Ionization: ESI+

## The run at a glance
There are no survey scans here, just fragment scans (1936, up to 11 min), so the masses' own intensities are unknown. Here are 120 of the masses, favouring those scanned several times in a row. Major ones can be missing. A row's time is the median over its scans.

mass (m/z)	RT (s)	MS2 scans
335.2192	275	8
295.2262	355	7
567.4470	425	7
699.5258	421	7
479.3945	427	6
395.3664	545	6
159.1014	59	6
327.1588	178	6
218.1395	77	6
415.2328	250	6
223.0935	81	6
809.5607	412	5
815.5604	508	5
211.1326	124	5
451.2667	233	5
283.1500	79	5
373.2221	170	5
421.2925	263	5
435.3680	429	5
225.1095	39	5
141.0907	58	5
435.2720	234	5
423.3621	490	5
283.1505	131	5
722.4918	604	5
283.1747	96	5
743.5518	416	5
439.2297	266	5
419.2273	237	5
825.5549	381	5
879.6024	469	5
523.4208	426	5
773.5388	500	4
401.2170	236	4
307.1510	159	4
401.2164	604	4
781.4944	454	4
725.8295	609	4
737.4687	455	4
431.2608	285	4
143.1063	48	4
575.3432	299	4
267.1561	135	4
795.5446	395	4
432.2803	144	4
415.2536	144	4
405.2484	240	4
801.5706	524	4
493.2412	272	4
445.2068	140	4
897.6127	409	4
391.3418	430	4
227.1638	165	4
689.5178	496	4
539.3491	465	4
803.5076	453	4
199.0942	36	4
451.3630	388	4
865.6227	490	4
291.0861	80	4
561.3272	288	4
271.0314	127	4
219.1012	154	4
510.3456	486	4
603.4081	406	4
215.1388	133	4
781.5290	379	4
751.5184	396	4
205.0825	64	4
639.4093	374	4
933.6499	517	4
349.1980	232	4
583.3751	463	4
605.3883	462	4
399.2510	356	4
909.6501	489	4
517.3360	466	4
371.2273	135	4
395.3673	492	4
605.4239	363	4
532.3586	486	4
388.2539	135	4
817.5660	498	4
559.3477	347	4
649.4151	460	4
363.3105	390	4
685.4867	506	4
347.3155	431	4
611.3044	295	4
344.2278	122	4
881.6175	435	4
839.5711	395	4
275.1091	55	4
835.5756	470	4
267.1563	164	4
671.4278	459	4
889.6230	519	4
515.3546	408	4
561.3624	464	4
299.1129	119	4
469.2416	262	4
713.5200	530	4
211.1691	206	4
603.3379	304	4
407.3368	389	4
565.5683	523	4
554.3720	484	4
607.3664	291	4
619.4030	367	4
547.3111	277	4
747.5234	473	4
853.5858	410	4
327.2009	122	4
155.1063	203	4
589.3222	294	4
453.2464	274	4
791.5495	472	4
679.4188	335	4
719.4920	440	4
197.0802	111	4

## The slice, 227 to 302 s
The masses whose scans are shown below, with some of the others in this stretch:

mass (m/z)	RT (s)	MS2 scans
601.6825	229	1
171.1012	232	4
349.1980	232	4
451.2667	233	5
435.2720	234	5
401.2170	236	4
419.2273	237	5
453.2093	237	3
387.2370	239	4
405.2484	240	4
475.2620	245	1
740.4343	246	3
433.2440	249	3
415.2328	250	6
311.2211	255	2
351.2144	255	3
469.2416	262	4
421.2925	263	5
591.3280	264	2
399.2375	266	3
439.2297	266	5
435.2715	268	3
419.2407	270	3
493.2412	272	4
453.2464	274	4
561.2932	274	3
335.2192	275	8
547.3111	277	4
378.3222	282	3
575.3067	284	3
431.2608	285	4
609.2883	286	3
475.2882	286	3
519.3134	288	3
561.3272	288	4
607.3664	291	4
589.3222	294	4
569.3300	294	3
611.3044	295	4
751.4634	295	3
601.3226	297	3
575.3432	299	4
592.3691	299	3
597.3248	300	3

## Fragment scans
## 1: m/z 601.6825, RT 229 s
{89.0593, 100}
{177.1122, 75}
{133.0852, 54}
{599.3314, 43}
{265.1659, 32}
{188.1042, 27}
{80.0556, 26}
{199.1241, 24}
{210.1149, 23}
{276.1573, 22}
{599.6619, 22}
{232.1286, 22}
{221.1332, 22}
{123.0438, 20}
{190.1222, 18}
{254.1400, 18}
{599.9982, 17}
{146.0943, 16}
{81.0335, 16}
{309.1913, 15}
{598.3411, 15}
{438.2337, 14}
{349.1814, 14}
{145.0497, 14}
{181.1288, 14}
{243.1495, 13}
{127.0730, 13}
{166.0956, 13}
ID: By mass alone: 123.0438 C7H7O2+, 89.0593 C4H9O2+, 81.0335 C5H5O+. Possible markers: 89.0593 (polyethylene glycol unit).

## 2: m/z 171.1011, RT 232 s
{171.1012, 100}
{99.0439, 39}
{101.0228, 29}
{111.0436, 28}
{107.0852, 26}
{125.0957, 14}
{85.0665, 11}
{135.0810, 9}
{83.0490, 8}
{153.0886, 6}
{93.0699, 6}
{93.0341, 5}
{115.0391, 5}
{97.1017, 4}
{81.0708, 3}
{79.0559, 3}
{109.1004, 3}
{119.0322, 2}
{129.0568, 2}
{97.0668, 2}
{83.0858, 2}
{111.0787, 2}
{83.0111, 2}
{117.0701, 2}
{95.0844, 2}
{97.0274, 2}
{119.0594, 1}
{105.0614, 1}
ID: The ion is C9H15O3+.
Assigned peaks:
m/z 171.1012 precursor
m/z 135.0810 C9H11O+
m/z 125.0957 C8H13O+
m/z 117.0701 C9H9+
m/z 115.0391 C5H7O3+
m/z 111.0436 C6H7O2+
m/z 109.1004 C8H13+
m/z 107.0852 C8H11+
m/z 101.0228 C4H5O3+
m/z 99.0439 C5H7O2+
m/z 97.1017 C7H13+
m/z 97.0274 C5H5O2+
m/z 95.0844 C7H11+
m/z 93.0699 C7H9+
m/z 93.0341 C6H5O+
m/z 83.0858 C6H11+
m/z 83.0490 C5H7O+

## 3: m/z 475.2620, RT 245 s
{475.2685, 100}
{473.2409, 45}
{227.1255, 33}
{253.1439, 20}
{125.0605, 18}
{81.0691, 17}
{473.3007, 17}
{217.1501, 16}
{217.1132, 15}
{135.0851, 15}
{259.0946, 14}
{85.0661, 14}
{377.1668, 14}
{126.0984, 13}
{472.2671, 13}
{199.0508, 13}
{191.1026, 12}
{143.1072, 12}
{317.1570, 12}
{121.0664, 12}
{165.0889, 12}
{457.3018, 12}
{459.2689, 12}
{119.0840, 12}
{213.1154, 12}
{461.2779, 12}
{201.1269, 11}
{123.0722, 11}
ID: By mass alone: 81.0691 C6H9+.

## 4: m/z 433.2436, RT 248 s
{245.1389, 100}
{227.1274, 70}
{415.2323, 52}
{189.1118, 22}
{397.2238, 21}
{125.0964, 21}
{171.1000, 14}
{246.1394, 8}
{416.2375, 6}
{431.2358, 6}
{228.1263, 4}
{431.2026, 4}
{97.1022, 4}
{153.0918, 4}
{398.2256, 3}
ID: Best ion formula, uncertain: C21H37O9+.
Assigned peaks:
m/z 415.2323 C21H35O8+
m/z 245.1389 C12H21O5+
m/z 227.1274 C12H19O4+
m/z 189.1118 C9H17O4+
m/z 125.0964 C8H13O+

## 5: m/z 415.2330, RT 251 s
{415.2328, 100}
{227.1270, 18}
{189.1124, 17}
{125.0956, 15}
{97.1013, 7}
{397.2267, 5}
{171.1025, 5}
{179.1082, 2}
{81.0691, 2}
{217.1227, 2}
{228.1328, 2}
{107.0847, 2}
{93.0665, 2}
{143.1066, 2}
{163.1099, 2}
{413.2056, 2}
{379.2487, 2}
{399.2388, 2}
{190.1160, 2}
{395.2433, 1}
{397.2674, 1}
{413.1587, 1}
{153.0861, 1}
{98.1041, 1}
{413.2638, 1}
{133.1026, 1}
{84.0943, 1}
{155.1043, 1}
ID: The ion is C21H35O8+.
Assigned peaks:
m/z 415.2328 precursor
m/z 227.1270 C12H19O4+
m/z 217.1227 C14H17O2+
m/z 189.1124 C9H17O4+
m/z 143.1066 C8H15O2+
m/z 125.0956 C8H13O+
m/z 107.0847 C8H11+
m/z 97.1013 C7H13+
m/z 81.0691 C6H9+

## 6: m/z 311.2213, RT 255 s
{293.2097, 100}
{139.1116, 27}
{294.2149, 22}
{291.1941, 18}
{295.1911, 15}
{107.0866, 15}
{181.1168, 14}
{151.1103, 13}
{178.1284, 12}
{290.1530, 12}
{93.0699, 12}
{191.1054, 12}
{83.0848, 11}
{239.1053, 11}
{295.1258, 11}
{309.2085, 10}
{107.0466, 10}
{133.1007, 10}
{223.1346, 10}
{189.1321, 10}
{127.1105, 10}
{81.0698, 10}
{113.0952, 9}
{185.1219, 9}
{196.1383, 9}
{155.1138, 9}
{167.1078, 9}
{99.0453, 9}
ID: The ion is C18H31O4+.
Assigned peaks:
m/z 295.1911 C17H27O4+
m/z 293.2097 C18H29O3+
m/z 139.1116 C9H15O+
m/z 133.1007 C10H13+
m/z 127.1105 C8H15O+
m/z 113.0952 C7H13O+
m/z 93.0699 C7H9+
m/z 83.0848 C6H11+
m/z 81.0698 C6H9+

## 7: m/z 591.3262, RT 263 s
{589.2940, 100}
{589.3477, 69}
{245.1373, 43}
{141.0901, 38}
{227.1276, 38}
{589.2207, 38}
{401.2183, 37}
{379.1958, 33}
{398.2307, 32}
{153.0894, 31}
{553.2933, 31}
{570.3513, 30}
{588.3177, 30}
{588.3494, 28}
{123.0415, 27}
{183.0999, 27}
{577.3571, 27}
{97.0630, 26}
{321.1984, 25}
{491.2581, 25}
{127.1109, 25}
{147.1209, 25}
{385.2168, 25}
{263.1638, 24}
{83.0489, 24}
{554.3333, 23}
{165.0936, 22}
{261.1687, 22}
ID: By mass alone: 83.0489 C5H7O+.

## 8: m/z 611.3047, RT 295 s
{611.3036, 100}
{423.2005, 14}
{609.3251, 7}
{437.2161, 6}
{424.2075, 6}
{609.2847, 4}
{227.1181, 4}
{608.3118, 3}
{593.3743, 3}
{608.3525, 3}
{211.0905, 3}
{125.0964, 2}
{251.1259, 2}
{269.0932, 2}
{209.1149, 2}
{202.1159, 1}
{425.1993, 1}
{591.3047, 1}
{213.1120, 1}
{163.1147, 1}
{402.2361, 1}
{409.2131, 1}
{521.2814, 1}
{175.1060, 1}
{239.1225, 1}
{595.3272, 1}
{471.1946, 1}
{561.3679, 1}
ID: Best ion formula, uncertain: C29H48NaO12+. A better scan would help confirm this.
Assigned peaks:
m/z 611.3036 precursor
m/z 437.2161 C23H33O8+
m/z 423.2005 C22H31O8+
m/z 251.1259 C12H20NaO4+
m/z 213.1120 C11H17O4+
m/z 209.1149 C10H18NaO3+
m/z 125.0964 C8H13O+

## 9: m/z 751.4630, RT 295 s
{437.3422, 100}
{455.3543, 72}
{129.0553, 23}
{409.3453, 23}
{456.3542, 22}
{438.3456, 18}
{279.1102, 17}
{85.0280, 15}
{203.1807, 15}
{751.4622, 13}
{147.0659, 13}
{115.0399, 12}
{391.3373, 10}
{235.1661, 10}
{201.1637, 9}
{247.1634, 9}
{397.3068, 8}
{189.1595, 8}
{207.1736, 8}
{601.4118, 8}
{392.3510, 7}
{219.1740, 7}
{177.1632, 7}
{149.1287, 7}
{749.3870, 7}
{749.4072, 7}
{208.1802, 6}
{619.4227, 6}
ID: The ion is C41H67O12+. A better scan would help confirm this.

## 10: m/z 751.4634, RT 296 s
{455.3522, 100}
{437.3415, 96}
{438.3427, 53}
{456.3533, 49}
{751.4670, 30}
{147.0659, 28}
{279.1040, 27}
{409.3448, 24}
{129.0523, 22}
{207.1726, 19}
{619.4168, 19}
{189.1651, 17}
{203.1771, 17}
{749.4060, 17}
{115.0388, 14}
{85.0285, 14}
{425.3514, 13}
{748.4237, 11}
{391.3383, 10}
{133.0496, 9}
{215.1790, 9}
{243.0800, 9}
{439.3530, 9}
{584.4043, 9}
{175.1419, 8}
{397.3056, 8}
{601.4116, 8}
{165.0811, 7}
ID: Likely formula C41H66O12 ([M+H]+, ion C41H67O12+). Class: Prenol lipids. A better scan would help confirm this.
Possible structures for C41H66O12 [M+H]+ (probability):
0.12 C=C(C)C1CCC2(C(=O)O)CCC3(C)C(CCC4C5(C)CCC(OC6OC(CO)C(O)C6OC6OC(C)C(O)C(O)C6O)C(C)(CO)C5CCC43C)C12
0.11 CC1OC(OC2C(OC3CCC4(C)C(CCC5(C)C4CC=C4C6CC(C)(C)CCC6(C(=O)O)CCC45C)C3(C)CO)OC(CO)C2O)C(O)C(O)C1O
0.06 CC1OC(OC2CCC3(C)C(CCC4(C)C3CC=C3C5CC(C)(C)CCC5(C(=O)O)CCC34C)C2(C)CO)C(O)C(O)C1OC1OCC(O)C(O)C1O
0.05 alpha-Hederin, CC1OC(OC2C(OC3CCC4(C)C(CCC5(C)C4CC=C4C6CC(C)(C)CCC6(C(=O)O)CCC45C)C3(C)CO)OCC(O)C2O)C(O)C(O)C1O
0.03 CC1OC(OC2COC(OC3CCC4(C)C(CCC5(C)C4CC=C4C6CC(C)(C)CCC6(C(=O)O)CCC45C)C3(C)CO)C(O)C2O)C(O)C(O)C1O
0.63 other
Assigned peaks:
m/z 751.4670 precursor
m/z 619.4168 C36H59O8+
m/z 601.4116 C29H61O12+
m/z 455.3522 C30H47O3+
m/z 437.3415 C30H45O2+
m/z 409.3448 C29H45O+
m/z 243.0800 C18H11O+
m/z 215.1790 C16H23+
m/z 147.0659 C6H11O4+
m/z 133.0496 C5H9O4+
m/z 115.0388 C5H7O3+
m/z 85.0285 C4H5O2+

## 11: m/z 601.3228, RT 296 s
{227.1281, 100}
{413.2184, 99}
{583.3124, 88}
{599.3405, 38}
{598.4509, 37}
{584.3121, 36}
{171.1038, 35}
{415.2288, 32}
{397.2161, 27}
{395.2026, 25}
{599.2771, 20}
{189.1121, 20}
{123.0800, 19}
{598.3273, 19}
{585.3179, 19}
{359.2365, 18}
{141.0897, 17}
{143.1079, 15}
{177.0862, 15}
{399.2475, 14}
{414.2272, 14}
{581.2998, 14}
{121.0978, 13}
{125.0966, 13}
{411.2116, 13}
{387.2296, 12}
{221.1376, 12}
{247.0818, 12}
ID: The ion is C30H49O12+. A better scan would help confirm this.

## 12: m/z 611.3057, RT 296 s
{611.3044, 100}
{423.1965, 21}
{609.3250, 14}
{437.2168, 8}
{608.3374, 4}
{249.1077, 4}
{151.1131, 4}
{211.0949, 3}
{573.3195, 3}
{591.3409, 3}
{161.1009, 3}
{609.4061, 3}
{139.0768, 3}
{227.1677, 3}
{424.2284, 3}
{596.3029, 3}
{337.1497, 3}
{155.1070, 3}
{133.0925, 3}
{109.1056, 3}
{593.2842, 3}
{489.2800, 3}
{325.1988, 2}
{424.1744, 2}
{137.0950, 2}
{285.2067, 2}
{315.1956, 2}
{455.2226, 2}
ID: Best ion formula, uncertain: C29H48NaO12+. A better scan would help confirm this.

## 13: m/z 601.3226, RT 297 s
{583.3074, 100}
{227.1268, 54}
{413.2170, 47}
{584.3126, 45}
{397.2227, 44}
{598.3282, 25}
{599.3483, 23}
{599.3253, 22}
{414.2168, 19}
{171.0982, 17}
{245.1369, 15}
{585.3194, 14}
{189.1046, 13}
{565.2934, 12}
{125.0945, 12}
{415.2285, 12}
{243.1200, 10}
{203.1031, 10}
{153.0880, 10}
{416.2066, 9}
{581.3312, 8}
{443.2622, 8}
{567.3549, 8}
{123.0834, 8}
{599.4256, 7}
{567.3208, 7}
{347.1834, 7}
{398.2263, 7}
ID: The ion is C30H49O12+. A better scan would help confirm this.
Assigned peaks:
m/z 583.3074 C30H47O11+
m/z 443.2622 C23H39O8+
m/z 413.2170 C21H33O8+
m/z 397.2227 C21H33O7+
m/z 347.1834 C20H27O5+
m/z 245.1369 C12H21O5+
m/z 227.1268 C12H19O4+

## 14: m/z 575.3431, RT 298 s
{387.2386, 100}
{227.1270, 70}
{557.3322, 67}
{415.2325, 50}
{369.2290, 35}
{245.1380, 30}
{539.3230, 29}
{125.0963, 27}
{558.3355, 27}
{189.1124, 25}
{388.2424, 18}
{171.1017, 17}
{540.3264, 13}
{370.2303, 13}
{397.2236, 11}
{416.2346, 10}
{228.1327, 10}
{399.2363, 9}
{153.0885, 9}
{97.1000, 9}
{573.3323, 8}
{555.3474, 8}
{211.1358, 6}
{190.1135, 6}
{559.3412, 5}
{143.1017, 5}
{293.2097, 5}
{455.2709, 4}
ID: Best ion formula, uncertain: C29H51O11+.
Assigned peaks:
m/z 557.3322 C29H49O10+
m/z 415.2325 C21H35O8+
m/z 399.2363 C21H35O7+
m/z 387.2386 C20H35O7+
m/z 293.2097 C18H29O3+
m/z 245.1380 C12H21O5+
m/z 227.1270 C12H19O4+
m/z 189.1124 C9H17O4+
m/z 171.1017 C9H15O3+
m/z 125.0963 C8H13O+
m/z 97.1000 C7H13+

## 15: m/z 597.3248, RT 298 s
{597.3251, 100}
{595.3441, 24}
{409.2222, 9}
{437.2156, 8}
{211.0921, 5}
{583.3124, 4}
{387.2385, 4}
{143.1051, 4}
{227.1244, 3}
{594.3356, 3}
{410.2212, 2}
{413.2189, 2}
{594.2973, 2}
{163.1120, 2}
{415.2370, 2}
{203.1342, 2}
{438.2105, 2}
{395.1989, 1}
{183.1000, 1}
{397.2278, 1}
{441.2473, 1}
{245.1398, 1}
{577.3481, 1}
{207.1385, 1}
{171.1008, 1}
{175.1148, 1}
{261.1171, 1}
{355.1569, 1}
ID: The ion is C29H50NaO11+. This ion alone may not settle the call.

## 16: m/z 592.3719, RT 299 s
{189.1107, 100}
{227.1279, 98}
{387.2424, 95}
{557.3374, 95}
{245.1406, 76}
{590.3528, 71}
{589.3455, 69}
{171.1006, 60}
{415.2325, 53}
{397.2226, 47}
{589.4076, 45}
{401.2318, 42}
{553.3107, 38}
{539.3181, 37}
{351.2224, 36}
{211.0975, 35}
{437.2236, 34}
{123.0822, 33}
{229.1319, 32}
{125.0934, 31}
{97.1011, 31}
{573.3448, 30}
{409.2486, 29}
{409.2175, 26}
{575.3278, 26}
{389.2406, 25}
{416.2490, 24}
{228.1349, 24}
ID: Best ion formula, uncertain: C29H54NO11+. A better scan would help confirm this.

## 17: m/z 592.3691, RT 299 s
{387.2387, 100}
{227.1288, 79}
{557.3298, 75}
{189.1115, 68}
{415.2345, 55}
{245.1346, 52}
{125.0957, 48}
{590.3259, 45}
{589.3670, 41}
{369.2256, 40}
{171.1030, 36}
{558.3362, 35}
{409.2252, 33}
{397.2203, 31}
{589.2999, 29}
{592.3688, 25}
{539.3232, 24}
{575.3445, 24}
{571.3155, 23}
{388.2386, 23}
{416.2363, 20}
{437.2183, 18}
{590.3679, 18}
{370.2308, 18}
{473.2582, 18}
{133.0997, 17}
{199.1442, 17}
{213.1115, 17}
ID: The ion is C29H54NO11+. This ion alone may not settle the call.

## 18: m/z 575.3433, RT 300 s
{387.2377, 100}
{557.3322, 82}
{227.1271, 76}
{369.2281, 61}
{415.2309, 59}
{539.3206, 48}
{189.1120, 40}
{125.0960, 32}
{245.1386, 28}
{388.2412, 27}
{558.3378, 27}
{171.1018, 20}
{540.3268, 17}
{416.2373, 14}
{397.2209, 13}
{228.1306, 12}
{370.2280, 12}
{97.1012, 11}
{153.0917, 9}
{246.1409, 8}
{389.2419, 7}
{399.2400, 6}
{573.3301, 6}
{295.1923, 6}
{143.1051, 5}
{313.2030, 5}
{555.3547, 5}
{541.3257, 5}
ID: Best ion formula, uncertain: C29H51O11+.
Assigned peaks:
m/z 557.3322 C29H49O10+
m/z 539.3206 C29H47O9+
m/z 415.2309 C21H35O8+
m/z 397.2209 C21H33O7+
m/z 387.2377 C20H35O7+
m/z 369.2281 C20H33O6+
m/z 245.1386 C12H21O5+
m/z 227.1271 C12H19O4+
m/z 189.1120 C9H17O4+
m/z 171.1018 C9H15O3+
m/z 125.0960 C8H13O+
m/z 97.1012 C7H13+

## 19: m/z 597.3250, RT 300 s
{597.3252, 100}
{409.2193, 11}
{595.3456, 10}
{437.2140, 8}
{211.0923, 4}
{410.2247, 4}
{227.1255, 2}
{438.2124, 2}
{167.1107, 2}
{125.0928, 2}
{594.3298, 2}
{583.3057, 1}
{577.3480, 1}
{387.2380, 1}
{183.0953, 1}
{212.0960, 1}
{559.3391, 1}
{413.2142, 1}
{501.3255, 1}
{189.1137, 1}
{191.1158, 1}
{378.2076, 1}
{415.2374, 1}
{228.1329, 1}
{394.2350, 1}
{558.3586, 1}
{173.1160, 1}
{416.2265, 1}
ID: The ion is C29H50NaO11+. This ion alone may not settle the call.

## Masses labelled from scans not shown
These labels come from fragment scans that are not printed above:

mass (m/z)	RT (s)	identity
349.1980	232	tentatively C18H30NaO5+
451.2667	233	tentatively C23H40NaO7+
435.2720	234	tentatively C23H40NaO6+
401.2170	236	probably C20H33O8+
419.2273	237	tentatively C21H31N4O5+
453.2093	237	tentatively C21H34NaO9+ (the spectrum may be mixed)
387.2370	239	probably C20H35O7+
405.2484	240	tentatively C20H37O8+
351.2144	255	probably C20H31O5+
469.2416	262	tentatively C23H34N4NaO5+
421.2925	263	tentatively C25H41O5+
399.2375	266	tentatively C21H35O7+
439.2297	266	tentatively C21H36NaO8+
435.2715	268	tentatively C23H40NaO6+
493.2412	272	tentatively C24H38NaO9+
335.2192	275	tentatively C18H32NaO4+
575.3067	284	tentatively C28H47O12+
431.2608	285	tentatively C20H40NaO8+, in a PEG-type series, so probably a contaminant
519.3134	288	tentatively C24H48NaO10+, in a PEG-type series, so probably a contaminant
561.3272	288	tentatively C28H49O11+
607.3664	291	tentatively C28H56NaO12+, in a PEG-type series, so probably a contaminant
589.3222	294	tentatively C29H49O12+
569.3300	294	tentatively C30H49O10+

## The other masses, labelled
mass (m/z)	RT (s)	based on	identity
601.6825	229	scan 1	not assigned
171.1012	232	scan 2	C9H15O3+
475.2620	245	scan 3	not assigned
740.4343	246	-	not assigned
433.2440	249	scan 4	tentatively C21H37O9+
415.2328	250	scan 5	C21H35O8+
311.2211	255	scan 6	C18H31O4+
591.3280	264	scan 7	not assigned
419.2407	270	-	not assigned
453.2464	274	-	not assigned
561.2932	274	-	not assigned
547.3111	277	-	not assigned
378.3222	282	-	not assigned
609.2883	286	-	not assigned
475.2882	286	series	likely a PEG-type polymer or detergent, in a series with steps of C2H4O
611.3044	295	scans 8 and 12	tentatively C29H48NaO12+
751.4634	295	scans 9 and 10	probably C41H66O12 [M+H]+
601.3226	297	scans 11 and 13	probably C30H49O12+
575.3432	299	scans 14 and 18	tentatively C29H51O11+
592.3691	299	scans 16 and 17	tentatively C29H54NO11+
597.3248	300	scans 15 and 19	probably C29H50NaO11+